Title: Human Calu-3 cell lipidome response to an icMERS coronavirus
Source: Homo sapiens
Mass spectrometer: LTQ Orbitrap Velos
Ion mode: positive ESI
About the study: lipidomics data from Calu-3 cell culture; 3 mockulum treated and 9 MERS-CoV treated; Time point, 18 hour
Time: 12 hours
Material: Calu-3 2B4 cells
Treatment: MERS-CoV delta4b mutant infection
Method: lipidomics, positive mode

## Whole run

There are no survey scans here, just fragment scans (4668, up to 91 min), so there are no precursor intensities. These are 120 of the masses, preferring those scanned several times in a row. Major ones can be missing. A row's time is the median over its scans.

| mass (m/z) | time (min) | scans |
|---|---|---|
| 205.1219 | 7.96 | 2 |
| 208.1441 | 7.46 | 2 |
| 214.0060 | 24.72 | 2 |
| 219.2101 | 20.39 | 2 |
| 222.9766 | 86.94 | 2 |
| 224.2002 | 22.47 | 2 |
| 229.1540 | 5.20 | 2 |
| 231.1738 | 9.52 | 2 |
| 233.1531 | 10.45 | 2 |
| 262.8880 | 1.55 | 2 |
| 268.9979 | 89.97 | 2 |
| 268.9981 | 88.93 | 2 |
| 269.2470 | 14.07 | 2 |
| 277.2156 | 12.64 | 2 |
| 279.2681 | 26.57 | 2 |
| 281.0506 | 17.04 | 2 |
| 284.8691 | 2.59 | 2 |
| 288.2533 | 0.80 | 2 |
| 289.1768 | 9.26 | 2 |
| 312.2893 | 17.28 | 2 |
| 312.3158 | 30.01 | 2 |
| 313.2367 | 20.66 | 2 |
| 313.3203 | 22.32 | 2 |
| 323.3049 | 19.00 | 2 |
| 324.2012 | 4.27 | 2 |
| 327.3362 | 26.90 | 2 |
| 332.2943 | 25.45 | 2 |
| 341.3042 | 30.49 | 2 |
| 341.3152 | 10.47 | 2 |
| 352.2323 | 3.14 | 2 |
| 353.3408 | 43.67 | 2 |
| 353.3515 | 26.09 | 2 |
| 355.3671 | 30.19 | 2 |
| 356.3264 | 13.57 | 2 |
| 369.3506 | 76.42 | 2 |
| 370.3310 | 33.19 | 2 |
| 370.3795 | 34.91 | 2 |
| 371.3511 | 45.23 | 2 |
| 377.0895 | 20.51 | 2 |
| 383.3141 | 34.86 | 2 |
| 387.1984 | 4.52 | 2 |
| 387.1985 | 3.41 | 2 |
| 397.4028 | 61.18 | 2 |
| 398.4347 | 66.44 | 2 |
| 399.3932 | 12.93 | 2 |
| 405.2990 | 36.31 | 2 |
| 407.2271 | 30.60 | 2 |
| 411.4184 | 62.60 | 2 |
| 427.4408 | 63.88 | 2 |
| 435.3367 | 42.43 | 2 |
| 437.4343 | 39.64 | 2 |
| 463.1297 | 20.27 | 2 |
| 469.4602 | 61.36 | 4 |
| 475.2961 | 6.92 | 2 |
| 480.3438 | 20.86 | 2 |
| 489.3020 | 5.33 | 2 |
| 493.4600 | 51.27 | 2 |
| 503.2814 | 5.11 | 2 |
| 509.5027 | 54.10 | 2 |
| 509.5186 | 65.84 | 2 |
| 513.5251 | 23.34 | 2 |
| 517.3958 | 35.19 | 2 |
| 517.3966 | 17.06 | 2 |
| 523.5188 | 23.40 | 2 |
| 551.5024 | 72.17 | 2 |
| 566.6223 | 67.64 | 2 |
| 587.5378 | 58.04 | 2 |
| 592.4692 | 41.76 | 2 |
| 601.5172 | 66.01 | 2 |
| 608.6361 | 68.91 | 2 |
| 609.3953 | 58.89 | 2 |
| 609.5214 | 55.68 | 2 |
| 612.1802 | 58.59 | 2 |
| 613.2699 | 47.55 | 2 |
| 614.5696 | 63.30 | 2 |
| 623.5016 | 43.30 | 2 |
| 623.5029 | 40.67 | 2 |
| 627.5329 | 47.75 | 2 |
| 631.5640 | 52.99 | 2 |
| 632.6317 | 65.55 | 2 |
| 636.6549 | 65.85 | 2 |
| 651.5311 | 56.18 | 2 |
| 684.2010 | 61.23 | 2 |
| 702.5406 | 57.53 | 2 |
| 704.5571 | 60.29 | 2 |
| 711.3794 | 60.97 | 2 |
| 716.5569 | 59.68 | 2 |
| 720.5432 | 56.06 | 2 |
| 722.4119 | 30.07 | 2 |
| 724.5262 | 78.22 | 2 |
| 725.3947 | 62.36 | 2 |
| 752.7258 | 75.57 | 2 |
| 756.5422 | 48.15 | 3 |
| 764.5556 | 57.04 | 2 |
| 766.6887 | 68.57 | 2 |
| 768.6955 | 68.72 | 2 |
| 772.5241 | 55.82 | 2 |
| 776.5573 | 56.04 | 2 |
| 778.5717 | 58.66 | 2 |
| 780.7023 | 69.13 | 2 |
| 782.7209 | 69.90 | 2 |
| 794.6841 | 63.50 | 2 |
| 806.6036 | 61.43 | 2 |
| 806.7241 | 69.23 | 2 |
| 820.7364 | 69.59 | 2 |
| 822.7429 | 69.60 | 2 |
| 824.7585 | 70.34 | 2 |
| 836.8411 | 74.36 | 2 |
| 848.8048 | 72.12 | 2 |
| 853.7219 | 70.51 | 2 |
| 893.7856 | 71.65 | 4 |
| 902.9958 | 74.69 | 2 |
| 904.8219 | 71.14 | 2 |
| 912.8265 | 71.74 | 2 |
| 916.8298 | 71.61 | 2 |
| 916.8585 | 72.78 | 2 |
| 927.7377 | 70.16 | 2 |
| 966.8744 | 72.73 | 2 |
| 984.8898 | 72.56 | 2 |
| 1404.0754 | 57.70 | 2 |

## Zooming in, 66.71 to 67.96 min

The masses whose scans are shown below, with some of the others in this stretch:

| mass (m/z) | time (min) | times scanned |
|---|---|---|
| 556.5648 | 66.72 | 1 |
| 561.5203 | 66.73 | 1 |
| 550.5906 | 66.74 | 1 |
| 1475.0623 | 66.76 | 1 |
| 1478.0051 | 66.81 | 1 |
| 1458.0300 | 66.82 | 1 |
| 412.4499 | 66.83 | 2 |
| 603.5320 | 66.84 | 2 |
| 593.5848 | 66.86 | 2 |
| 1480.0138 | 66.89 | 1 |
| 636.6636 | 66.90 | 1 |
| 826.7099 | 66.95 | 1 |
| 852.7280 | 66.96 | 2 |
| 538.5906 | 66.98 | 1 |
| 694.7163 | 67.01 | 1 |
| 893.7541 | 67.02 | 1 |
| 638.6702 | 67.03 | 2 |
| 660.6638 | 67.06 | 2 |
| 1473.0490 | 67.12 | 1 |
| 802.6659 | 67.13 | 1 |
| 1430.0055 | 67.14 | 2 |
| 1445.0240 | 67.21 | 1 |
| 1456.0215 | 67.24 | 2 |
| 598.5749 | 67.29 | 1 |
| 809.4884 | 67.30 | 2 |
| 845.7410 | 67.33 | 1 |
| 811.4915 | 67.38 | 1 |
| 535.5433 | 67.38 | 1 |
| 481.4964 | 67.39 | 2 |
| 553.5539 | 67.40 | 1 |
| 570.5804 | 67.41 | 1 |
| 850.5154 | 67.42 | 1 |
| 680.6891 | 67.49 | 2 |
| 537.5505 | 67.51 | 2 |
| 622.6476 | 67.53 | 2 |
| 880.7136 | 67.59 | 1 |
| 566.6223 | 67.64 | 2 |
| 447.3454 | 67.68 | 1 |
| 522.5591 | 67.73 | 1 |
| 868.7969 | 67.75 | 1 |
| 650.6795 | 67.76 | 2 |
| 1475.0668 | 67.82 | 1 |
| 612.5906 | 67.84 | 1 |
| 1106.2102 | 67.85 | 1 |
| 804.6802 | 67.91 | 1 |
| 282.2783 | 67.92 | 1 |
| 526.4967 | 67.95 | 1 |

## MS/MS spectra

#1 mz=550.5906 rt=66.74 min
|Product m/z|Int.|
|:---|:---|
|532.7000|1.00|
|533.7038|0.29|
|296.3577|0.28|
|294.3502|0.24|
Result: The ion is C37H76NO+. This scan alone may not settle the call.

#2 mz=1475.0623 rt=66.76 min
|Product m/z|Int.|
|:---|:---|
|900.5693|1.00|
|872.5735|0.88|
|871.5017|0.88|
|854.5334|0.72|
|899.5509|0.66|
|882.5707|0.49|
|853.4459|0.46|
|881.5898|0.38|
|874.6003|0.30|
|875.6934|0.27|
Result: Best ion formula, uncertain: C81H152NO17P2+. The selected precursor is its M+2 isotope peak.

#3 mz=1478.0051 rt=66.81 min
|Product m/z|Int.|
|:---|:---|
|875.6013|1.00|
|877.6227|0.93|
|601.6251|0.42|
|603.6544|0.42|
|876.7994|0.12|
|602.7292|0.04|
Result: Best ion formula, uncertain: C81H148NaO17P2+. This scan alone may not settle the call. Much of the strong signal is not assigned to this ion.

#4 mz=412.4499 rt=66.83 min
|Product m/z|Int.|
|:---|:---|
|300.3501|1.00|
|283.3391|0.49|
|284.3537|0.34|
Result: Best ion formula, uncertain: C27H58NO+. This scan alone may not settle the call. Much of the strong signal is not assigned to this ion.

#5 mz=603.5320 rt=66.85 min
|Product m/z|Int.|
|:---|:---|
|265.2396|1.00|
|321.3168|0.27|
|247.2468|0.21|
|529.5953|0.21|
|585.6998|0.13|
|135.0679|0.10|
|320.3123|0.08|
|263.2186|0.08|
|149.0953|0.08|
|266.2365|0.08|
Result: The ion is C39H71O4+. This scan alone may not settle the call. Much of the strong signal is not assigned to this ion.

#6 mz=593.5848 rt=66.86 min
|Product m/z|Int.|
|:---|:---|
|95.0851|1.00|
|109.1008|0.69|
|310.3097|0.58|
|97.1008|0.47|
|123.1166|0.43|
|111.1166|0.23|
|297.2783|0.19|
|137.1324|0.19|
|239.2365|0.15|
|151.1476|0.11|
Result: Best ion formula, uncertain: C39H77O3+. This scan alone may not settle the call.
Peak formulas, by exact mass:
- 95.0851 = C7H11+
- 97.1008 = C7H13+
- 109.1008 = C8H13+
- 111.1166 = C8H15+
- 123.1166 = C9H15+
- 137.1324 = C10H17+
- 151.1476 = C11H19+
- 239.2365 = C16H31O+
- 297.2783 = C19H37O2+

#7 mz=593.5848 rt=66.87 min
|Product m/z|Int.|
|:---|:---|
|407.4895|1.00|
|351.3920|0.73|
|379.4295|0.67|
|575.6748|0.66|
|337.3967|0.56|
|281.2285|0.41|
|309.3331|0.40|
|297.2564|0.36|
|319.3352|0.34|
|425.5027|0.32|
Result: Best ion formula, uncertain: C39H77O3+. This scan alone may not settle the call. Much of the strong signal is not assigned to this ion.

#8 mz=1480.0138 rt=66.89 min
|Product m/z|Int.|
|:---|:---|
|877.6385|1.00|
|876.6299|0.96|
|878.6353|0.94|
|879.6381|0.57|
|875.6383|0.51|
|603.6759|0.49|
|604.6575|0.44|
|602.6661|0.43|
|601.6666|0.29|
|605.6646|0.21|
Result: Best ion formula, uncertain: C81H148NaO17P2+. The selected precursor is its M+2 isotope peak.

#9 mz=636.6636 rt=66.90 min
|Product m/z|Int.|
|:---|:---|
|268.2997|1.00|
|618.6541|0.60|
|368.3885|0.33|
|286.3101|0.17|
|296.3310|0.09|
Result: [M+H]+ of C42H85NO2; a weak lead is N-[(2S,3R)-3-hydroxyoctadecan-2-yl]tetracosanamide, CCCCCCCCCCCCCCCCCCCCCCCC(=O)NC(C)C(O)CCCCCCCCCCCCCCC or something close to it.
Peak formulas, by exact mass:
- 268.2997 = C18H38N+
- 286.3101 = C18H40NO+
- 296.3310 = C20H42N+
- 368.3885 = C24H50NO+
- 618.6541 = C42H84NO+ loss of H2O

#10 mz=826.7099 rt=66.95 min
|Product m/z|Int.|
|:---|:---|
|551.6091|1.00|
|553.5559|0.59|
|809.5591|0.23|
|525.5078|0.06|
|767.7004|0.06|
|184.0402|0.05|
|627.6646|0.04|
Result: The ion is C49H96NO8+. This scan alone may not settle the call.

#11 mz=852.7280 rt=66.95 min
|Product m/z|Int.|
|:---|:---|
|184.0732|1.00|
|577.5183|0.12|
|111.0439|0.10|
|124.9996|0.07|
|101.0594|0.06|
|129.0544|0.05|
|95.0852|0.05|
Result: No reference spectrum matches. Formula: undetermined. Low-mass fragments fit 111.0439 C6H7O2+, 101.0594 C5H9O2+.

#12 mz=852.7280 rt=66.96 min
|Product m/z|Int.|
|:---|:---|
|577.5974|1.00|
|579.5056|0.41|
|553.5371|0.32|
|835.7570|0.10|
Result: Best ion formula, uncertain: C51H98NO8+. This scan alone may not settle the call.

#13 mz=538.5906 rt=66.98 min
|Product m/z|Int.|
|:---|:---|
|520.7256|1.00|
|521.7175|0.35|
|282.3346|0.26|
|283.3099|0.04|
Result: Best ion formula, uncertain: C36H76NO+.

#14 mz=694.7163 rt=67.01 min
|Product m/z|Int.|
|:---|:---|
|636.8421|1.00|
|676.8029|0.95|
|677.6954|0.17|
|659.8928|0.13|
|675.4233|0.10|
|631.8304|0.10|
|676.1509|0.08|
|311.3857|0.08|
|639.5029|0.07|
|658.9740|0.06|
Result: Reads as inorganic or metal-containing ion.

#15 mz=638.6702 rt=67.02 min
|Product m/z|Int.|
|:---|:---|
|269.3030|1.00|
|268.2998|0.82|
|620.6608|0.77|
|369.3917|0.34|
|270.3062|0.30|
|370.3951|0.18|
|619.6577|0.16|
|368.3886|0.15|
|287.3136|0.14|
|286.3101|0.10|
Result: Best ion formula, uncertain: C42H86NO2+. The selected precursor is its M+2 isotope peak.

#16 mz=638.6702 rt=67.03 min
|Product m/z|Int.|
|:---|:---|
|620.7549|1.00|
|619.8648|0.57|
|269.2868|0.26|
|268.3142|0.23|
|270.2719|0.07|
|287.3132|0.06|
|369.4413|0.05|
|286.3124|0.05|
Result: Best ion formula, uncertain: C42H86NO2+. The selected precursor is its M+2 isotope peak.

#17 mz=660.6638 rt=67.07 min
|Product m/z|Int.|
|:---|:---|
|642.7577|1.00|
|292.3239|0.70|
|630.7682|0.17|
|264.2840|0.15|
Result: The ion is C44H86NO2+. This scan alone may not settle the call. Much of the strong signal is not assigned to this ion.

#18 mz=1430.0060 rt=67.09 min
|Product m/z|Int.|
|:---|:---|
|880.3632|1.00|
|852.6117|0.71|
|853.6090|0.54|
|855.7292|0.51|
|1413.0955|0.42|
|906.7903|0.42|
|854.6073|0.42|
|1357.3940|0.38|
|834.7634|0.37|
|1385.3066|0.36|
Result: Best ion formula, uncertain: C79H147O17P2+. Another ion of the same compound would help confirm this. Much of the strong signal is not assigned to this ion.

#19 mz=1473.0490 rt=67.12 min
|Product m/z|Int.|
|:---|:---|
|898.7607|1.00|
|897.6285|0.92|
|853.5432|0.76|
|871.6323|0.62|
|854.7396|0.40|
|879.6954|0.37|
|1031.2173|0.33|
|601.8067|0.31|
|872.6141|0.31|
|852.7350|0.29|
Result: Best ion formula, uncertain: C81H152NO17P2+. Much of the strong signal is not assigned to this ion.

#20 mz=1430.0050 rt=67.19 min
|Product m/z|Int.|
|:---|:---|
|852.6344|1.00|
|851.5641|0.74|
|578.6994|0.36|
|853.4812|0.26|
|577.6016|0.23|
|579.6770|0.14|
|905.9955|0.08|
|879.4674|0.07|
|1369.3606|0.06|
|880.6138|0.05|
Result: Best ion formula, uncertain: C79H147O17P2+. Another ion of the same compound would help confirm this. Much of the strong signal is not assigned to this ion.

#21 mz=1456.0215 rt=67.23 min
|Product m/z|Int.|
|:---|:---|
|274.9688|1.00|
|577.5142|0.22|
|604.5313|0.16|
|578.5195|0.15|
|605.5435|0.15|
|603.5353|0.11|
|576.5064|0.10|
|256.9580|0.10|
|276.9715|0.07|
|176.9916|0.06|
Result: Best ion formula, uncertain: C81H149O17P2+. Another ion of the same compound would help confirm this. Much of the strong signal is not assigned to this ion.

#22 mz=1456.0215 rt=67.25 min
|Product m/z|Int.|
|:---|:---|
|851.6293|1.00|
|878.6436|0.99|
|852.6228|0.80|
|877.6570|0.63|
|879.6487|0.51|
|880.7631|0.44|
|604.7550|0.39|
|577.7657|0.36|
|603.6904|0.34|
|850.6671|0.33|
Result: Best ion formula, uncertain: C81H149O17P2+. Another ion of the same compound would help confirm this. Much of the strong signal is not assigned to this ion.

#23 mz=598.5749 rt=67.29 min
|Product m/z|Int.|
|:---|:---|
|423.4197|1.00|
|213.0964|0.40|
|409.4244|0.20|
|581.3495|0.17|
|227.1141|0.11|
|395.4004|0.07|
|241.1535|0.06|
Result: Best ion formula, uncertain: C37H76NO4+. This scan alone may not settle the call.
Peak formulas, by exact mass:
- 423.4197 = C28H55O2+

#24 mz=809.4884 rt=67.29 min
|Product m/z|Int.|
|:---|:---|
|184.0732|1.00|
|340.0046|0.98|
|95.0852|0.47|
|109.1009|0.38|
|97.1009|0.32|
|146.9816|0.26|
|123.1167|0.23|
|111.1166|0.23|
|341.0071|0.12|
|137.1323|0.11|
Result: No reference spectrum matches. Formula: undetermined. Low-mass fragments fit 137.1323 C10H17+, 123.1167 C9H15+, 111.1166 C8H15+, 109.1009 C8H13+, 97.1009 C7H13+, 95.0852 C7H11+.

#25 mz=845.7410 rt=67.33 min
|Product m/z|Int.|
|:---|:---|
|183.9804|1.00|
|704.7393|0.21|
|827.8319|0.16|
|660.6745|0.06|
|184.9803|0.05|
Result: Best ion formula, uncertain: C49H102N2O6P+. This scan alone may not settle the call.

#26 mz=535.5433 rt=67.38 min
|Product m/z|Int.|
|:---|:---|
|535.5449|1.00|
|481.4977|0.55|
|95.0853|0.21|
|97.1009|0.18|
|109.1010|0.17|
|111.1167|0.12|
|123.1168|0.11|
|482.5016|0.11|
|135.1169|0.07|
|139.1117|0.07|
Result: Reads as inorganic or metal-containing ion. This scan alone may not settle the call.

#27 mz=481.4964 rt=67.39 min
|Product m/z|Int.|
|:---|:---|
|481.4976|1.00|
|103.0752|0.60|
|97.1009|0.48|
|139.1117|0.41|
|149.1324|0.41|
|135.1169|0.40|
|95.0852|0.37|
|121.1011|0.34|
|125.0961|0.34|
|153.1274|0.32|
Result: Best ion formula, uncertain: C32H65O2+. Likely class: Fatty Acyls.
Peak formulas, by exact mass:
- 95.0852 = C7H11+
- 97.1009 = C7H13+
- 103.0752 = C5H11O2+
- 121.1011 = C9H13+
- 125.0961 = C8H13O+
- 135.1169 = C10H15+
- 139.1117 = C9H15O+
- 149.1324 = C11H17+
- 153.1274 = C10H17O+
- 481.4976 = C32H65O2+ (precursor)

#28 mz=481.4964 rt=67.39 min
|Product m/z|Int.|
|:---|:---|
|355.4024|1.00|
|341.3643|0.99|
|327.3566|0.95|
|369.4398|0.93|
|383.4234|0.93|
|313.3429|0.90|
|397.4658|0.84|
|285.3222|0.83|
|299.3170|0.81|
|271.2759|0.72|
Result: Best ion formula, uncertain: C32H65O2+. This scan alone may not settle the call. Much of the strong signal is not assigned to this ion.

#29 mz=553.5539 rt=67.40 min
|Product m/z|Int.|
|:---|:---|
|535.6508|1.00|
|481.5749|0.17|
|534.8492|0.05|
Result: Reads as inorganic or metal-containing ion.

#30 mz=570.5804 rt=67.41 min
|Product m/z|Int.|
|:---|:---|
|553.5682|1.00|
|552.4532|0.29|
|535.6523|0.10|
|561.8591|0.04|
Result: Best ion formula, uncertain: C36H76NO3+. This scan alone may not settle the call. Much of the strong signal is not assigned to this ion.

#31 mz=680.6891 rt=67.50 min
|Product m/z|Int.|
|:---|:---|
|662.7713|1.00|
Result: The ion is C44H90NO3+. This scan alone may not settle the call. Much of the strong signal is not assigned to this ion.

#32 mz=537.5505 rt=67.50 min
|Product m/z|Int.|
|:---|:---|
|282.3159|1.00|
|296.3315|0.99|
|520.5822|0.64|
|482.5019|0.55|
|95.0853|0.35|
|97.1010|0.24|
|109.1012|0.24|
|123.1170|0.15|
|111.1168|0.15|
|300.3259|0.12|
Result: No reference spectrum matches. Formula: undetermined. Low-mass fragments fit 123.1170 C9H15+, 111.1168 C8H15+, 109.1012 C8H13+, 97.1010 C7H13+, 95.0853 C7H11+.

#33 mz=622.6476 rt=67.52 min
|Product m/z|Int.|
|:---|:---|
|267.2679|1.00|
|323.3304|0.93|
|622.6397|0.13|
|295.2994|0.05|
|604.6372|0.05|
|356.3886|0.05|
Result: Best ion formula, uncertain: C41H84NO2+.
Peak formulas, by exact mass:
- 267.2679 = C18H35O+
- 295.2994 = C20H39O+
- 323.3304 = C22H43O+
- 356.3886 = C23H50NO+
- 604.6372 = C41H82NO+ loss of H2O

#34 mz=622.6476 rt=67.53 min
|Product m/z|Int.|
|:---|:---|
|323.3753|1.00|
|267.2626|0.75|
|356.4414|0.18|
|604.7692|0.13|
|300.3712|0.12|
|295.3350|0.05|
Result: Best ion formula, uncertain: C41H84NO2+. This scan alone may not settle the call. Much of the strong signal is not assigned to this ion.

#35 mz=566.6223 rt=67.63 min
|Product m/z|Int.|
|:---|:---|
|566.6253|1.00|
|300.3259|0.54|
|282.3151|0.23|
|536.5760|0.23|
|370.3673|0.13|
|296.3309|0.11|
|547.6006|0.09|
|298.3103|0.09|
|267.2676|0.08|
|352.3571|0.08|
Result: Best ion formula, uncertain: C38H80NO+. This scan alone may not settle the call.
Peak formulas, by exact mass:
- 267.2676 = C18H35O+
- 282.3151 = C19H40N+
- 296.3309 = C20H42N+
- 298.3103 = C19H40NO+
- 300.3259 = C19H42NO+
- 536.5760 = C36H74NO+ loss of C2H6
- 566.6253 = C38H80NO+ (precursor)

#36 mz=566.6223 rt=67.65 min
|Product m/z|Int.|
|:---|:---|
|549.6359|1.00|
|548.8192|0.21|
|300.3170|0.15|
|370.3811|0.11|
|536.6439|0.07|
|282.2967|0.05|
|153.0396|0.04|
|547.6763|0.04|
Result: Best ion formula, uncertain: C38H80NO+. This scan alone may not settle the call. Much of the strong signal is not assigned to this ion.

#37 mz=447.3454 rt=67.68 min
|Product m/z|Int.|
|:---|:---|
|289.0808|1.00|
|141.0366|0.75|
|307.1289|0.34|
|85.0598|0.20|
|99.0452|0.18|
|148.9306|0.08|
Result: Best ion formula, uncertain: C28H47O4+. This scan alone may not settle the call. Much of the strong signal is not assigned to this ion.

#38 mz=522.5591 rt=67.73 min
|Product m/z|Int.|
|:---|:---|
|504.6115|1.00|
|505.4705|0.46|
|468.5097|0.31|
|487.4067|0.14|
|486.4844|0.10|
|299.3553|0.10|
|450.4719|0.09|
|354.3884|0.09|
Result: Best ion formula, uncertain: C35H72NO+. This scan alone may not settle the call.

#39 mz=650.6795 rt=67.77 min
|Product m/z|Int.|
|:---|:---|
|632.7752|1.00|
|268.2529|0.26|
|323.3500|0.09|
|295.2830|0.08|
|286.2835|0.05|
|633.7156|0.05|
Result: The ion is C43H88NO2+. This scan alone may not settle the call. Much of the strong signal is not assigned to this ion.

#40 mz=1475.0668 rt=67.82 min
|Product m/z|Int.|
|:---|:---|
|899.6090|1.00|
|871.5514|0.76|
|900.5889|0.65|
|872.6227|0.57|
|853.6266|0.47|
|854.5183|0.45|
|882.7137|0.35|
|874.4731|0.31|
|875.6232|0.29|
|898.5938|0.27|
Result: Best ion formula, uncertain: C81H154NO17P2+. Much of the strong signal is not assigned to this ion.

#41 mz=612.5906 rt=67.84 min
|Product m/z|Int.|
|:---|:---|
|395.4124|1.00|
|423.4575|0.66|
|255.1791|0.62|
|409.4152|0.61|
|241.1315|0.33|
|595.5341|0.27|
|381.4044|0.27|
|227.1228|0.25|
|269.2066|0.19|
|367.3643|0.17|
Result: The ion is C38H78NO4+.

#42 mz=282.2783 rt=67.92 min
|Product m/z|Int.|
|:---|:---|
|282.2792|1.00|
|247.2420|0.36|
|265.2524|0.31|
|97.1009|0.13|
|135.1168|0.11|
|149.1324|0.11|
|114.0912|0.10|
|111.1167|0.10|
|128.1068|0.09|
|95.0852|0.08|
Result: Tentatively the lipid FA 18:1 amide (C18H35NO, [M+H]+).
Peak formulas, by exact mass:
- 95.0852 = C7H11+
- 97.1009 = C7H13+
- 111.1167 = C8H15+
- 114.0912 = C6H12NO+
- 128.1068 = C7H14NO+
- 135.1168 = C10H15+
- 149.1324 = C11H17+
- 247.2420 = C18H31+ loss of H2O + NH3
- 265.2524 = C18H33O+ loss of NH3
- 282.2792 = C18H36NO+ (precursor)

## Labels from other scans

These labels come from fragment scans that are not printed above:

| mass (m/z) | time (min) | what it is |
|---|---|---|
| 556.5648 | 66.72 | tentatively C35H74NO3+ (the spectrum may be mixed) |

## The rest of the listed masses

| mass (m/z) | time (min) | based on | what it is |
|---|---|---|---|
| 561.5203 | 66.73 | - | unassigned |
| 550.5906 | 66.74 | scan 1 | probably C37H76NO+ |
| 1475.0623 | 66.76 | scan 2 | perhaps an isotope peak of C81H152NO17P2+ |
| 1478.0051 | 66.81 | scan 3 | tentatively C81H148NaO17P2+ (the spectrum may be mixed) |
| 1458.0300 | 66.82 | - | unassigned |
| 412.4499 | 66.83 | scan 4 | tentatively C27H58NO+ (the spectrum may be mixed) |
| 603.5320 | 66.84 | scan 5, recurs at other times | probably C39H71O4+ (the spectrum may be mixed) (perhaps background, or a peak's tail) |
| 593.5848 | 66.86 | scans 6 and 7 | tentatively C39H77O3+ |
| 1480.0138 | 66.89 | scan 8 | perhaps an isotope peak of C81H148NaO17P2+ |
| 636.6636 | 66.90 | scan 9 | tentatively N-[(2S,3R)-3-hydroxyoctadecan-2-yl]tetracosanamide or an isomer, C42H85NO2 [M+H]+ |
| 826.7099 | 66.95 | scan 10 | probably C49H96NO8+ |
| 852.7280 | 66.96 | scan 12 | tentatively C51H98NO8+ |
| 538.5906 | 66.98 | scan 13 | tentatively C36H76NO+ |
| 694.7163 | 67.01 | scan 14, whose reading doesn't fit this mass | unassigned |
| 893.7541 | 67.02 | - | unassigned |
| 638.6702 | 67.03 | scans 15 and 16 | perhaps an isotope peak of C42H86NO2+ |
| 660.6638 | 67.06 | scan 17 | probably C44H86NO2+ (the spectrum may be mixed) |
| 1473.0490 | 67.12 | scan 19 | tentatively C81H152NO17P2+ (the spectrum may be mixed) |
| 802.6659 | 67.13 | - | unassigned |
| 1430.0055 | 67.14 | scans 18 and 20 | tentatively C79H147O17P2+ (the spectrum may be mixed) |
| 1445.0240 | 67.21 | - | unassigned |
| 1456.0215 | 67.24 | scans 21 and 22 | tentatively C81H149O17P2+ (the spectrum may be mixed) |
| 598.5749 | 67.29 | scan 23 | tentatively C37H76NO4+ |
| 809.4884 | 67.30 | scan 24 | unassigned |
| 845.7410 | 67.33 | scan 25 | tentatively C49H102N2O6P+ |
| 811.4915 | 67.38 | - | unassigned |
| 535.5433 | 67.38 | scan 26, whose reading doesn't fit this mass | unassigned |
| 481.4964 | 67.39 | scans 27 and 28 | tentatively C32H65O2+ |
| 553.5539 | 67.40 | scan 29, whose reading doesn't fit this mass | unassigned |
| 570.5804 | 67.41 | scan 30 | tentatively C36H76NO3+ (the spectrum may be mixed) |
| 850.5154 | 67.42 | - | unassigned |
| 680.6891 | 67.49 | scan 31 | probably C44H90NO3+ (the spectrum may be mixed) |
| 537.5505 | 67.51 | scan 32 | unassigned |
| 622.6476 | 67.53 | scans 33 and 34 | tentatively C41H84NO2+ |
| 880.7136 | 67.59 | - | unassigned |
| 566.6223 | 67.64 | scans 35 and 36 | tentatively C38H80NO+ |
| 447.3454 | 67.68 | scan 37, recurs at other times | tentatively C28H47O4+ (the spectrum may be mixed) (perhaps background, or a peak's tail) |
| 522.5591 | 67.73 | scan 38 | tentatively C35H72NO+ |
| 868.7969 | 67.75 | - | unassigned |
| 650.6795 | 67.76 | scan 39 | probably C43H88NO2+ (the spectrum may be mixed) |
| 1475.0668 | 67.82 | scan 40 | tentatively C81H154NO17P2+ (the spectrum may be mixed) |
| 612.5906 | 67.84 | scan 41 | probably C38H78NO4+ |
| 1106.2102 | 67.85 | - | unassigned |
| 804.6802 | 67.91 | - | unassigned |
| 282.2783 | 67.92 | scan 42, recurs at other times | tentatively FA 18:1 amide, C18H35NO [M+H]+, usually a lab contaminant (perhaps background, or a peak's tail) |
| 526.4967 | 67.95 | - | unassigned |